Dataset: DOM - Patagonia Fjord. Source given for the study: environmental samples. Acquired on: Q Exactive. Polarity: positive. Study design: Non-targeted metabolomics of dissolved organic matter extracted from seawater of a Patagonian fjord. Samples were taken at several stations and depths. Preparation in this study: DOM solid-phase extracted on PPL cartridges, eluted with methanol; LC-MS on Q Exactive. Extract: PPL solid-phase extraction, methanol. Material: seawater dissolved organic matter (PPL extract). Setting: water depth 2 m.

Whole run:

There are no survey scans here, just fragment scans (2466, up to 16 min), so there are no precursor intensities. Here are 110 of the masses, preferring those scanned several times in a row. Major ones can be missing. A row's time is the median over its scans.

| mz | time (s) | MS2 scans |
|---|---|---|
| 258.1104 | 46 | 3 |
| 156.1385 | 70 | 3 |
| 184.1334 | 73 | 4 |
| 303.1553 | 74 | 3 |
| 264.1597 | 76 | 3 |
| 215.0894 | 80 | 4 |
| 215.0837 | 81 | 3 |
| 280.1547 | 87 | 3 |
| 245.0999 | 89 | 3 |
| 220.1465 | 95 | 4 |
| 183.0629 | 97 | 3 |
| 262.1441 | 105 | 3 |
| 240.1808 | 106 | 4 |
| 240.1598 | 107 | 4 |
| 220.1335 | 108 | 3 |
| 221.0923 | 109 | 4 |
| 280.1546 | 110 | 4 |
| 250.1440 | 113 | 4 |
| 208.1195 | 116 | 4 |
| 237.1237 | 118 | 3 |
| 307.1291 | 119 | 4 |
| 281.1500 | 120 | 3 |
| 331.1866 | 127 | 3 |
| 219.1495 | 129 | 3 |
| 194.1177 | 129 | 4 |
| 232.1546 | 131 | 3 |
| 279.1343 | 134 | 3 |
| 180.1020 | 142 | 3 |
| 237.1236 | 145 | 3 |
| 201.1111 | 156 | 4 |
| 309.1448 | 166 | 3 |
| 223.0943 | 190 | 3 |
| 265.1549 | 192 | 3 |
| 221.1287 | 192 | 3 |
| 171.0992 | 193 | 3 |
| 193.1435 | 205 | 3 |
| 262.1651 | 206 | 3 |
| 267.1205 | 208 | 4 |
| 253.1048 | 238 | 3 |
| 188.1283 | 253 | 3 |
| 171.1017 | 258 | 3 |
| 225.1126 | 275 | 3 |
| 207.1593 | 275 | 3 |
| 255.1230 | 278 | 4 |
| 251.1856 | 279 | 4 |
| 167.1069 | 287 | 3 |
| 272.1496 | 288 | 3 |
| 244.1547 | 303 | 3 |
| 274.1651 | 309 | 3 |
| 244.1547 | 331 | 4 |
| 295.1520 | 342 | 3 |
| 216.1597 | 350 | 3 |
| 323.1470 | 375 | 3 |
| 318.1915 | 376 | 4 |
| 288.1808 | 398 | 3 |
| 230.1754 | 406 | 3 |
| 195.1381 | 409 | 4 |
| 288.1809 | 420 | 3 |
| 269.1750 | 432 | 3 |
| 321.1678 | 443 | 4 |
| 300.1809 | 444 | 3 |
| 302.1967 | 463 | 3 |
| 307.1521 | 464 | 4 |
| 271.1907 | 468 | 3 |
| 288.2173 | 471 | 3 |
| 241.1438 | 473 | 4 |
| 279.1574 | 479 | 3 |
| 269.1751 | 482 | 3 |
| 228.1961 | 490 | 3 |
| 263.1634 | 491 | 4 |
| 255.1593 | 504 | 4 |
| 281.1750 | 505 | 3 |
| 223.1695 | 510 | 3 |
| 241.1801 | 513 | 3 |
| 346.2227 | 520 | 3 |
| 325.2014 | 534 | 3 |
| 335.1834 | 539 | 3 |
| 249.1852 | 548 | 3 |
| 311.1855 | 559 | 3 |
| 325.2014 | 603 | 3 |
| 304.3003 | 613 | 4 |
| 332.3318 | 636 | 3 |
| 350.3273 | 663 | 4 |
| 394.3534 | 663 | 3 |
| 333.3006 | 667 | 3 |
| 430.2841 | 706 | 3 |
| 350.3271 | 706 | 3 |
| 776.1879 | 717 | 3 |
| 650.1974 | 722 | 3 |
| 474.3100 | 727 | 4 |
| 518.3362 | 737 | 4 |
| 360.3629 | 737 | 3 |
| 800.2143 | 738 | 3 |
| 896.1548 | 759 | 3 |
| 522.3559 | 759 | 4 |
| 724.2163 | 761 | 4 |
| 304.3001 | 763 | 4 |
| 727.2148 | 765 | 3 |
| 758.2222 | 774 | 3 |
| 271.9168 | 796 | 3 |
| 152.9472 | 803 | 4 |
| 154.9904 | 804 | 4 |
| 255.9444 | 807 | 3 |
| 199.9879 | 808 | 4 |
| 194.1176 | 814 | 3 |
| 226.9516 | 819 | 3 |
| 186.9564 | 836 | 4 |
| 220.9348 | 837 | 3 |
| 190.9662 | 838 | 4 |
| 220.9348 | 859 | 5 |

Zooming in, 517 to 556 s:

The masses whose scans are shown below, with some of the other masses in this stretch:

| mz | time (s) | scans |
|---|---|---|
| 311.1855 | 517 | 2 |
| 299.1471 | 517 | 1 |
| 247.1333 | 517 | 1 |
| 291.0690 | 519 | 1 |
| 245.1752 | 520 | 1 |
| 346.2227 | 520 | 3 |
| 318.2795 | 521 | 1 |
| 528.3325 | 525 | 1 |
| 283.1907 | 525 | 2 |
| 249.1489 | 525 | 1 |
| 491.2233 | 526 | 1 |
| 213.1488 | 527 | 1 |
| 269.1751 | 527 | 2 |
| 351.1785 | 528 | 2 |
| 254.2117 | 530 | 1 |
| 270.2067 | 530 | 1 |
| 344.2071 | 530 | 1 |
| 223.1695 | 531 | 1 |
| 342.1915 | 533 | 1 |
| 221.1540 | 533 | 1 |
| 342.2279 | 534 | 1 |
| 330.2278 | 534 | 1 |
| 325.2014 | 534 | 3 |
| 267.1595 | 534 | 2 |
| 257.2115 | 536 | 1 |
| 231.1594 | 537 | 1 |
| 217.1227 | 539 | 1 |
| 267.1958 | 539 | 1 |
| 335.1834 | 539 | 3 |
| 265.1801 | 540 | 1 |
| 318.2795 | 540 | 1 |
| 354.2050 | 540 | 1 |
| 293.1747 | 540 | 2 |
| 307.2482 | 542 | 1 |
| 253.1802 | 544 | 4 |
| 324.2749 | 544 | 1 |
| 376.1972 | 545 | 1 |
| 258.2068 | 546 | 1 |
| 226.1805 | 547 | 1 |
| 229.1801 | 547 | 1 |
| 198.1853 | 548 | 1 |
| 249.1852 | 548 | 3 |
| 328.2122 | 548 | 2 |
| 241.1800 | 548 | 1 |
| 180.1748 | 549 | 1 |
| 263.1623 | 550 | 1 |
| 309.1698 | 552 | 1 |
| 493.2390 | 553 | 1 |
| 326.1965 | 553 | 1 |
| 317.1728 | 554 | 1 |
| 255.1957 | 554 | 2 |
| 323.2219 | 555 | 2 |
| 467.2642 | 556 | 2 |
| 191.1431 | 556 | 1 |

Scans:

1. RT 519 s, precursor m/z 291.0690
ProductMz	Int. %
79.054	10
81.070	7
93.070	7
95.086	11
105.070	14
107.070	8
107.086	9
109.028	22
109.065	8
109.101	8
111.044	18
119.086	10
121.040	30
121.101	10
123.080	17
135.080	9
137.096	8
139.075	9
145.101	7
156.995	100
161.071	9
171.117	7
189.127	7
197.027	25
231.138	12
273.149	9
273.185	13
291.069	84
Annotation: Peaks explained: 197.027 C9H9O3S+, 156.995 C6H5O3S+, 111.044 C6H7O2+, 109.028 C6H5O2+. Tentatively 4-((4-(Allyloxy)phenyl)sulfonyl)phenol, C=CCOc1ccc(S(=O)(=O)c2ccc(O)cc2)cc1 or a related isomer (C15H14O4S, [M+H]+). Confidence 0.54.
Ranked candidates for C15H14O4S [M+H]+:
- 17% 4-((4-(Allyloxy)phenyl)sulfonyl)phenol, C=CCOc1ccc(S(=O)(=O)c2ccc(O)cc2)cc1
- 10% 4-(4-hydroxyphenyl)sulfonyl-2-prop-2-enylphenol, C=CCc1cc(S(=O)(=O)c2ccc(O)cc2)ccc1O
- 73% something else

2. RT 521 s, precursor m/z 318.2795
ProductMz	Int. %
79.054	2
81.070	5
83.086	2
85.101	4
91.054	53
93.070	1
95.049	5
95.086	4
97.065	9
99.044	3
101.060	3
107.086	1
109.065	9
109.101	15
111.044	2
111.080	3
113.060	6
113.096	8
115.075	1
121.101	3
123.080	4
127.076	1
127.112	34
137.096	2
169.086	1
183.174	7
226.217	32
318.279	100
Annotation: Ion C21H36NO+, likely [M]+ of C21H36NO; structure open. Confidence 0.85.

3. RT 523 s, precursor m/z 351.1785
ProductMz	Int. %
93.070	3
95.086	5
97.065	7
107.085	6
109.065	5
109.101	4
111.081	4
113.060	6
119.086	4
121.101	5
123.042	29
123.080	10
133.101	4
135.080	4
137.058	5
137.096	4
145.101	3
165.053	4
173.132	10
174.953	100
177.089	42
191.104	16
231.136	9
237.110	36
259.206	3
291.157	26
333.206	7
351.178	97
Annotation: Ion formula C17H28NaO6+; adduct and structure open. This ion alone may not settle the call. Confidence 0.95.

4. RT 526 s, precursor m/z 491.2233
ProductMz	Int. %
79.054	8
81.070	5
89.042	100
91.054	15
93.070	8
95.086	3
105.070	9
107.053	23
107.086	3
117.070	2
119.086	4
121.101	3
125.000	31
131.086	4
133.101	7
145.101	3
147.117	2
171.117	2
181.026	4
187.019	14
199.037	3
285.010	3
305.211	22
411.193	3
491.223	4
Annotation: Small ions: 133.101 C10H13+, 105.070 C8H9+, 93.070 C7H9+, 91.054 C7H7+, 79.054 C6H7+.

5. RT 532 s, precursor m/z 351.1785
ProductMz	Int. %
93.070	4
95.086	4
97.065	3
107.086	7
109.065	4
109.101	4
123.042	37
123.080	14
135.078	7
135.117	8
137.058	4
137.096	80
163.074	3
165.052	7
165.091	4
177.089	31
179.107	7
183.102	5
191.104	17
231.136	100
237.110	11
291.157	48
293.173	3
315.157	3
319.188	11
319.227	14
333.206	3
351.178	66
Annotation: Best ion formula, uncertain: C17H28NaO6+. This ion alone may not settle the call. Confidence 0.78.

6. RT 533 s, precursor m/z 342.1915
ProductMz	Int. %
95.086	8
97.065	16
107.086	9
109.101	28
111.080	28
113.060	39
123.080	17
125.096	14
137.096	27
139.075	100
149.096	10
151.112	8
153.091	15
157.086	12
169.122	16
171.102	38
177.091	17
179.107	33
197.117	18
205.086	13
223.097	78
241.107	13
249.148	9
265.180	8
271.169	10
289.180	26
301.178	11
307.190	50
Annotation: Assigned ions: 223.097 C12H15O4+, 139.075 C8H11O2+. Ion C17H28NO6+, likely [M+NH4]+ of C17H24O6; structure open. Confidence 0.83.

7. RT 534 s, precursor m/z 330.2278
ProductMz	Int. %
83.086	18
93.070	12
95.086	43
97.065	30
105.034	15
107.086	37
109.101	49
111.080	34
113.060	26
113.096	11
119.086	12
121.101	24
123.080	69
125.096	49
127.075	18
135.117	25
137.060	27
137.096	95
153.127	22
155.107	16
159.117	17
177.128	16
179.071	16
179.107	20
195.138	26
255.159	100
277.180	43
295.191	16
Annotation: Ion formula C17H32NO5+; adduct and structure open. Confidence 0.99.

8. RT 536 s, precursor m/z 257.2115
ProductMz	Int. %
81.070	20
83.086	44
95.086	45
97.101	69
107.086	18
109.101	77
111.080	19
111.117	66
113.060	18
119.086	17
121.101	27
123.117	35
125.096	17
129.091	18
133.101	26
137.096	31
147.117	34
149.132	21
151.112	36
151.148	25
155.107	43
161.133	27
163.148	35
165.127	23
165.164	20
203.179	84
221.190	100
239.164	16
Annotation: Ion formula C15H29O3+; adduct and structure open. Confidence 1.00.

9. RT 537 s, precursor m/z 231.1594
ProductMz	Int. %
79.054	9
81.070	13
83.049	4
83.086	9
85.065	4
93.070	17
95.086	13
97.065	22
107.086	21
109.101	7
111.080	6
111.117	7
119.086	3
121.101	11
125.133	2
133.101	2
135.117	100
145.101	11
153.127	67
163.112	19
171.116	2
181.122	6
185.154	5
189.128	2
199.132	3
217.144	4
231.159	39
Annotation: Tentatively 11-methoxy-11-oxoundecanoic acid, COC(=O)CCCCCCCCCC(=O)O or a related isomer (C12H22O4, [M+H]+). Confidence 0.51.
Ranked candidates for C12H22O4 [M+H]+:
- 22% 11-methoxy-11-oxoundecanoic acid, COC(=O)CCCCCCCCCC(=O)O
- 13% Dodecanedioic acid, O=C(O)CCCCCCCCCCC(=O)O
- 65% something else

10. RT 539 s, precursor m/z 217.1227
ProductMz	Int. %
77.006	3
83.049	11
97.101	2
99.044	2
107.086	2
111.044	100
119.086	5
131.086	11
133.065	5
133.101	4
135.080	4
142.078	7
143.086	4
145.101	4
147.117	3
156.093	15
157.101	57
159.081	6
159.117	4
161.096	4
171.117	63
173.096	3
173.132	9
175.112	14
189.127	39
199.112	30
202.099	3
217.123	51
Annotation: Assigned product ions: 189.127 C13H17O+, 171.117 C13H15+, 157.101 C12H13+, 111.044 C6H7O2+. Ion formula C14H17O2+; adduct and structure open. Confidence 1.00.

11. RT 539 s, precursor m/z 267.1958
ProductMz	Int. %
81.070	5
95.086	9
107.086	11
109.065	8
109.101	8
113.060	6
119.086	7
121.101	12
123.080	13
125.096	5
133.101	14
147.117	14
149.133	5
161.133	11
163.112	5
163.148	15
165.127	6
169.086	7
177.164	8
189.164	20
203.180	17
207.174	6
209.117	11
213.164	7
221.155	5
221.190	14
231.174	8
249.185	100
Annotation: Ion C16H27O3+, likely [M+H]+ of C16H26O3; structure open. Confidence 0.94.

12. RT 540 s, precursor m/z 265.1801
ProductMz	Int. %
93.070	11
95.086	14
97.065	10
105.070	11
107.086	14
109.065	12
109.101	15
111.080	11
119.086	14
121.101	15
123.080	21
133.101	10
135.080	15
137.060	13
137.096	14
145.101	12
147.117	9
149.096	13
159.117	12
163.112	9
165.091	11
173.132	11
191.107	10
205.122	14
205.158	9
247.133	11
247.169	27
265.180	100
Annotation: Peaks explained: 247.169 C16H23O2+, 205.122 C13H17O2+, 135.080 C9H11O+, 119.086 C9H11+, 109.101 C8H13+, 95.086 C7H11+. Ion formula C16H25O3+; adduct and structure open. Confidence 0.98.

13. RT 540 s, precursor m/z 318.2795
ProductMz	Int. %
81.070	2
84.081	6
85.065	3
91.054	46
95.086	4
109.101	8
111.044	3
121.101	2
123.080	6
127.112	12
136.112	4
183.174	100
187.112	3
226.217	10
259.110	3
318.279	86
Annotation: Ion C21H36NO+, likely [M]+ of C21H36NO; structure open. Confidence 0.79. Likely class: Benzene and substituted derivatives.
Ranked candidates for C21H36NO [M]+:
- 19% CCCCCCCC(=O)CCCC[N+](C)(C)Cc1ccccc1 (in silico)
- 81% something else

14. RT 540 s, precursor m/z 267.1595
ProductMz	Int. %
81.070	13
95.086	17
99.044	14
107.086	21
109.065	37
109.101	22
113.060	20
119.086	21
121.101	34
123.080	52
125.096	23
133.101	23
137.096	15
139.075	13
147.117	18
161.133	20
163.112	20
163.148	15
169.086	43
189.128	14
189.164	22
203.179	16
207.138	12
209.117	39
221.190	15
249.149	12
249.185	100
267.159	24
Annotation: Ion formula C15H23O4+; adduct and structure open. Confidence 1.00.

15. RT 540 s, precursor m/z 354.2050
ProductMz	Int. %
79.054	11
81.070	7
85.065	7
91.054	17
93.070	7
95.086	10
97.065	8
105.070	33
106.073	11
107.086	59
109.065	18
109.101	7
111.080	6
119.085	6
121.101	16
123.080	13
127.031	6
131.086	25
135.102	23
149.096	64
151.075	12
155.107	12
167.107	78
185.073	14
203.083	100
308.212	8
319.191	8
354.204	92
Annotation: Small ions: 167.107 C10H15O2+, 149.096 C10H13O+, 131.086 C10H11+, 107.086 C8H11+, 105.070 C8H9+.

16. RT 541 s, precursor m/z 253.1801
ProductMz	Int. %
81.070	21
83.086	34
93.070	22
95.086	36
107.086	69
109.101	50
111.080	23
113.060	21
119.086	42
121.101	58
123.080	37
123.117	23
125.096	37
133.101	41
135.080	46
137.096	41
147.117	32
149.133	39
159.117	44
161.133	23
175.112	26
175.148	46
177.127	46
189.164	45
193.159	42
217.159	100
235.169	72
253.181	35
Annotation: Ion C15H25O3+, likely [M+H]+ of C15H24O3; structure open. Confidence 0.84.

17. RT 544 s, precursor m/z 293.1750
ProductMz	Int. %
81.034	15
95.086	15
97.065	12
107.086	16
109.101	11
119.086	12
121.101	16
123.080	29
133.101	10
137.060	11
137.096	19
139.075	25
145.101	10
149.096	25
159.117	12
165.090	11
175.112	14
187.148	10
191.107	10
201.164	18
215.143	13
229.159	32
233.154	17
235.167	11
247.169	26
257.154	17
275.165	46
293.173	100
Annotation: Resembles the [M+H]+ spectrum of parthenolide (C=C1C(=O)OC2C1CCC(C)=CCCC1(C)OC21, m/z 249.1485); the precursor differs by +C2H4O. 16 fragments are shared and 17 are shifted. Likely C17H24O4, observed as [M+H]+. The link is tentative.

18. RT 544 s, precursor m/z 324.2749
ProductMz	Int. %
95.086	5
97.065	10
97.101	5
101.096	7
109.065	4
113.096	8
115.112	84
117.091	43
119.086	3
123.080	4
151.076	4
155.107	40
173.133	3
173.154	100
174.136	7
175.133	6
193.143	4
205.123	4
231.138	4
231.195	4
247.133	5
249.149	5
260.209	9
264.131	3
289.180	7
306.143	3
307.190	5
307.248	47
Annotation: Ion C16H38NO5+, likely [M+NH4]+ of C16H34O5; structure open. Confidence 0.95. Likely class: Organooxygen compounds.
Ranked candidates for C16H34O5 [M+NH4]+:
- 45% CCCCOCC(C)OCC(C)OCC(C)OCC(C)O
- 16% 3-[3-[3-(3-butoxypropoxy)propoxy]propoxy]propan-1-ol, CCCCOCCCOCCCOCCCOCCCO
- 4% 2-[2-[2-(2-butoxypropoxy)propoxy]propoxy]propan-1-ol, CCCCOC(C)COC(C)COC(C)COC(C)CO
- 35% something else

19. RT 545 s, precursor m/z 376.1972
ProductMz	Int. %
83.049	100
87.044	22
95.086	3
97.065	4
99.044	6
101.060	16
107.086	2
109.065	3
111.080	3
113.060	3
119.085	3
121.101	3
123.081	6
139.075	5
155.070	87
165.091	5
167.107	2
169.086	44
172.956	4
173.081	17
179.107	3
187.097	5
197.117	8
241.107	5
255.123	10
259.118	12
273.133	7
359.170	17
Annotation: Ion C17H30NO8+, likely [M+NH4]+ of C17H26O8; structure open. Confidence 0.97. Likely class: Carboxylic acids and derivatives.
Ranked candidates for C17H26O8 [M+NH4]+:
- 16% CC1CCC(=O)OC(C)CC(=O)OC(C)CC(=O)OC(C)CC(=O)O1 (in silico)
- 84% something else

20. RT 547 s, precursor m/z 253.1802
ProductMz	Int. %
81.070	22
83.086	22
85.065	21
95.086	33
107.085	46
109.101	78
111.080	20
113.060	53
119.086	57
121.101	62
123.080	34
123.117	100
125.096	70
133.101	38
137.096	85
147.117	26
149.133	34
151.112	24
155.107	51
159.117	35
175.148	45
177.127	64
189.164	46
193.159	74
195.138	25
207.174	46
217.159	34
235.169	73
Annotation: Ion formula C15H25O3+; adduct and structure open. Confidence 1.00.

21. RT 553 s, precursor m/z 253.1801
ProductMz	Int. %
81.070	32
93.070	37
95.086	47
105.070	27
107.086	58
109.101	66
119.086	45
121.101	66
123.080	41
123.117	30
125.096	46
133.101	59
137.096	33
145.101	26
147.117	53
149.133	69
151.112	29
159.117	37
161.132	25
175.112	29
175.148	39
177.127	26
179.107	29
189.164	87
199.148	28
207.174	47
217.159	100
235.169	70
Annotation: Ion C15H25O3+, likely [M+H]+ of C15H24O3; structure open. Confidence 0.94.

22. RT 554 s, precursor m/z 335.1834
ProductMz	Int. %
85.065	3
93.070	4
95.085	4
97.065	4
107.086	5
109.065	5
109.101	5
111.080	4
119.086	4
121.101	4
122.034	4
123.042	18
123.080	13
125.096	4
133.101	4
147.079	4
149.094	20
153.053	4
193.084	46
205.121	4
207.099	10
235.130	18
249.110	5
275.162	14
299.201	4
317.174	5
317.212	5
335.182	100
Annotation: Ion formula C17H28NaO5+; adduct and structure open. This ion alone may not settle the call. Confidence 0.91.

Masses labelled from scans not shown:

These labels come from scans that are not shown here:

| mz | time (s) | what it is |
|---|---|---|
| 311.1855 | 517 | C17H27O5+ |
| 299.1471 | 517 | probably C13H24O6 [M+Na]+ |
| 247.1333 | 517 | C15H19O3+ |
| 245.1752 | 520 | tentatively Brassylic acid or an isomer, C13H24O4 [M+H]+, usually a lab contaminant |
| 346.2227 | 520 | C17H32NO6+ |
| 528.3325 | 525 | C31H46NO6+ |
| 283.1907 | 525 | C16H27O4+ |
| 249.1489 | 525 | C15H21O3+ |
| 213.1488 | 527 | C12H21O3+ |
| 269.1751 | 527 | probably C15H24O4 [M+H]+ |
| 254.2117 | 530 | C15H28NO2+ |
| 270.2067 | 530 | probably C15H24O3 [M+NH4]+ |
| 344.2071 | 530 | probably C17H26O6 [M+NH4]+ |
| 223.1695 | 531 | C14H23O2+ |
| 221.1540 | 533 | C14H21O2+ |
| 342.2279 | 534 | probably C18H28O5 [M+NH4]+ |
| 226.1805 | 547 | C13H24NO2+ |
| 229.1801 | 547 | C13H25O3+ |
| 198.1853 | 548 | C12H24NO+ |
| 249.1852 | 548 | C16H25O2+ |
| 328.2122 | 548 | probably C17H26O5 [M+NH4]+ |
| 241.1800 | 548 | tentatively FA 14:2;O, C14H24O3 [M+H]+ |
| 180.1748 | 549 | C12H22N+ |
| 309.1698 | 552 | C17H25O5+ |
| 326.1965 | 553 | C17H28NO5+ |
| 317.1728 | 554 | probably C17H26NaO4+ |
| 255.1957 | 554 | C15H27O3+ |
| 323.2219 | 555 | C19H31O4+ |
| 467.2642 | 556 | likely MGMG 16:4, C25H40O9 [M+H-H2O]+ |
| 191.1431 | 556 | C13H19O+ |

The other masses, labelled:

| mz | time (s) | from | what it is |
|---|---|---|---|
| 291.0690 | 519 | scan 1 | tentatively 4-((4-(Allyloxy)phenyl)sulfonyl)phenol or an isomer, C15H14O4S [M+H]+, usually a lab contaminant |
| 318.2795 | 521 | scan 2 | probably C21H36NO [M]+ |
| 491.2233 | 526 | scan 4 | unassigned |
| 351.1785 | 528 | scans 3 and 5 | probably C17H28NaO6+ |
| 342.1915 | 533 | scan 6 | probably C17H24O6 [M+NH4]+ |
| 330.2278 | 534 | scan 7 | C17H32NO5+ |
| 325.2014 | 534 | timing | probably [M+H]+ of the molecule that gives 342.2279 (C18H28O5) |
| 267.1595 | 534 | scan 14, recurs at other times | C15H23O4+ (perhaps background, or a peak's tail) |
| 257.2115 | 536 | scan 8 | C15H29O3+ |
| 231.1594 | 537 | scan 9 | tentatively 11-methoxy-11-oxoundecanoic acid or an isomer, C12H22O4 [M+H]+ |
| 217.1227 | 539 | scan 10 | C14H17O2+ |
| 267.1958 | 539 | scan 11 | probably C16H26O3 [M+H]+ |
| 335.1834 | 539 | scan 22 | probably C17H28NaO5+ |
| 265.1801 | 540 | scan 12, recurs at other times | C16H25O3+ (perhaps background, or a peak's tail) |
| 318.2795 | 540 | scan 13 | probably C21H36NO [M]+ |
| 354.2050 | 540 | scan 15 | unassigned |
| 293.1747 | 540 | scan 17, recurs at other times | probably C17H24O4 [M+H]+ (perhaps background, or a peak's tail) |
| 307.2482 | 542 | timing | probably [M+H]+ of the molecule that gives 324.2749 (C16H34O5) |
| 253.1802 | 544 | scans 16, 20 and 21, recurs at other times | probably C15H24O3 [M+H]+ (perhaps background, or a peak's tail) |
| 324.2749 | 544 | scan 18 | probably C16H34O5 [M+NH4]+ |
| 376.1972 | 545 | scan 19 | probably C17H26O8 [M+NH4]+ |
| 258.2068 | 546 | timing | probably [M+NH4]+ of the molecule that gives 241.1800 (tentatively FA 14:2;O) |
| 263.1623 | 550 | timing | probably [M+Na]+ of the molecule that gives 241.1800 (tentatively FA 14:2;O) |
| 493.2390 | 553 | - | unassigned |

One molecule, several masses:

- At 534 s, 2 masses probably come from one molecule, C18H28O5: 342.2279 [M+NH4]+ and 325.2014 [M+H]+.
- At 544 s, 2 masses probably come from one molecule, C16H34O5: 324.2749 [M+NH4]+ and 307.2482 [M+H]+.
- At 548 s, 3 masses probably come from one molecule, tentatively FA 14:2;O (C14H24O3): 241.1800 [M+H]+, 263.1623 [M+Na]+ and 258.2068 [M+NH4]+.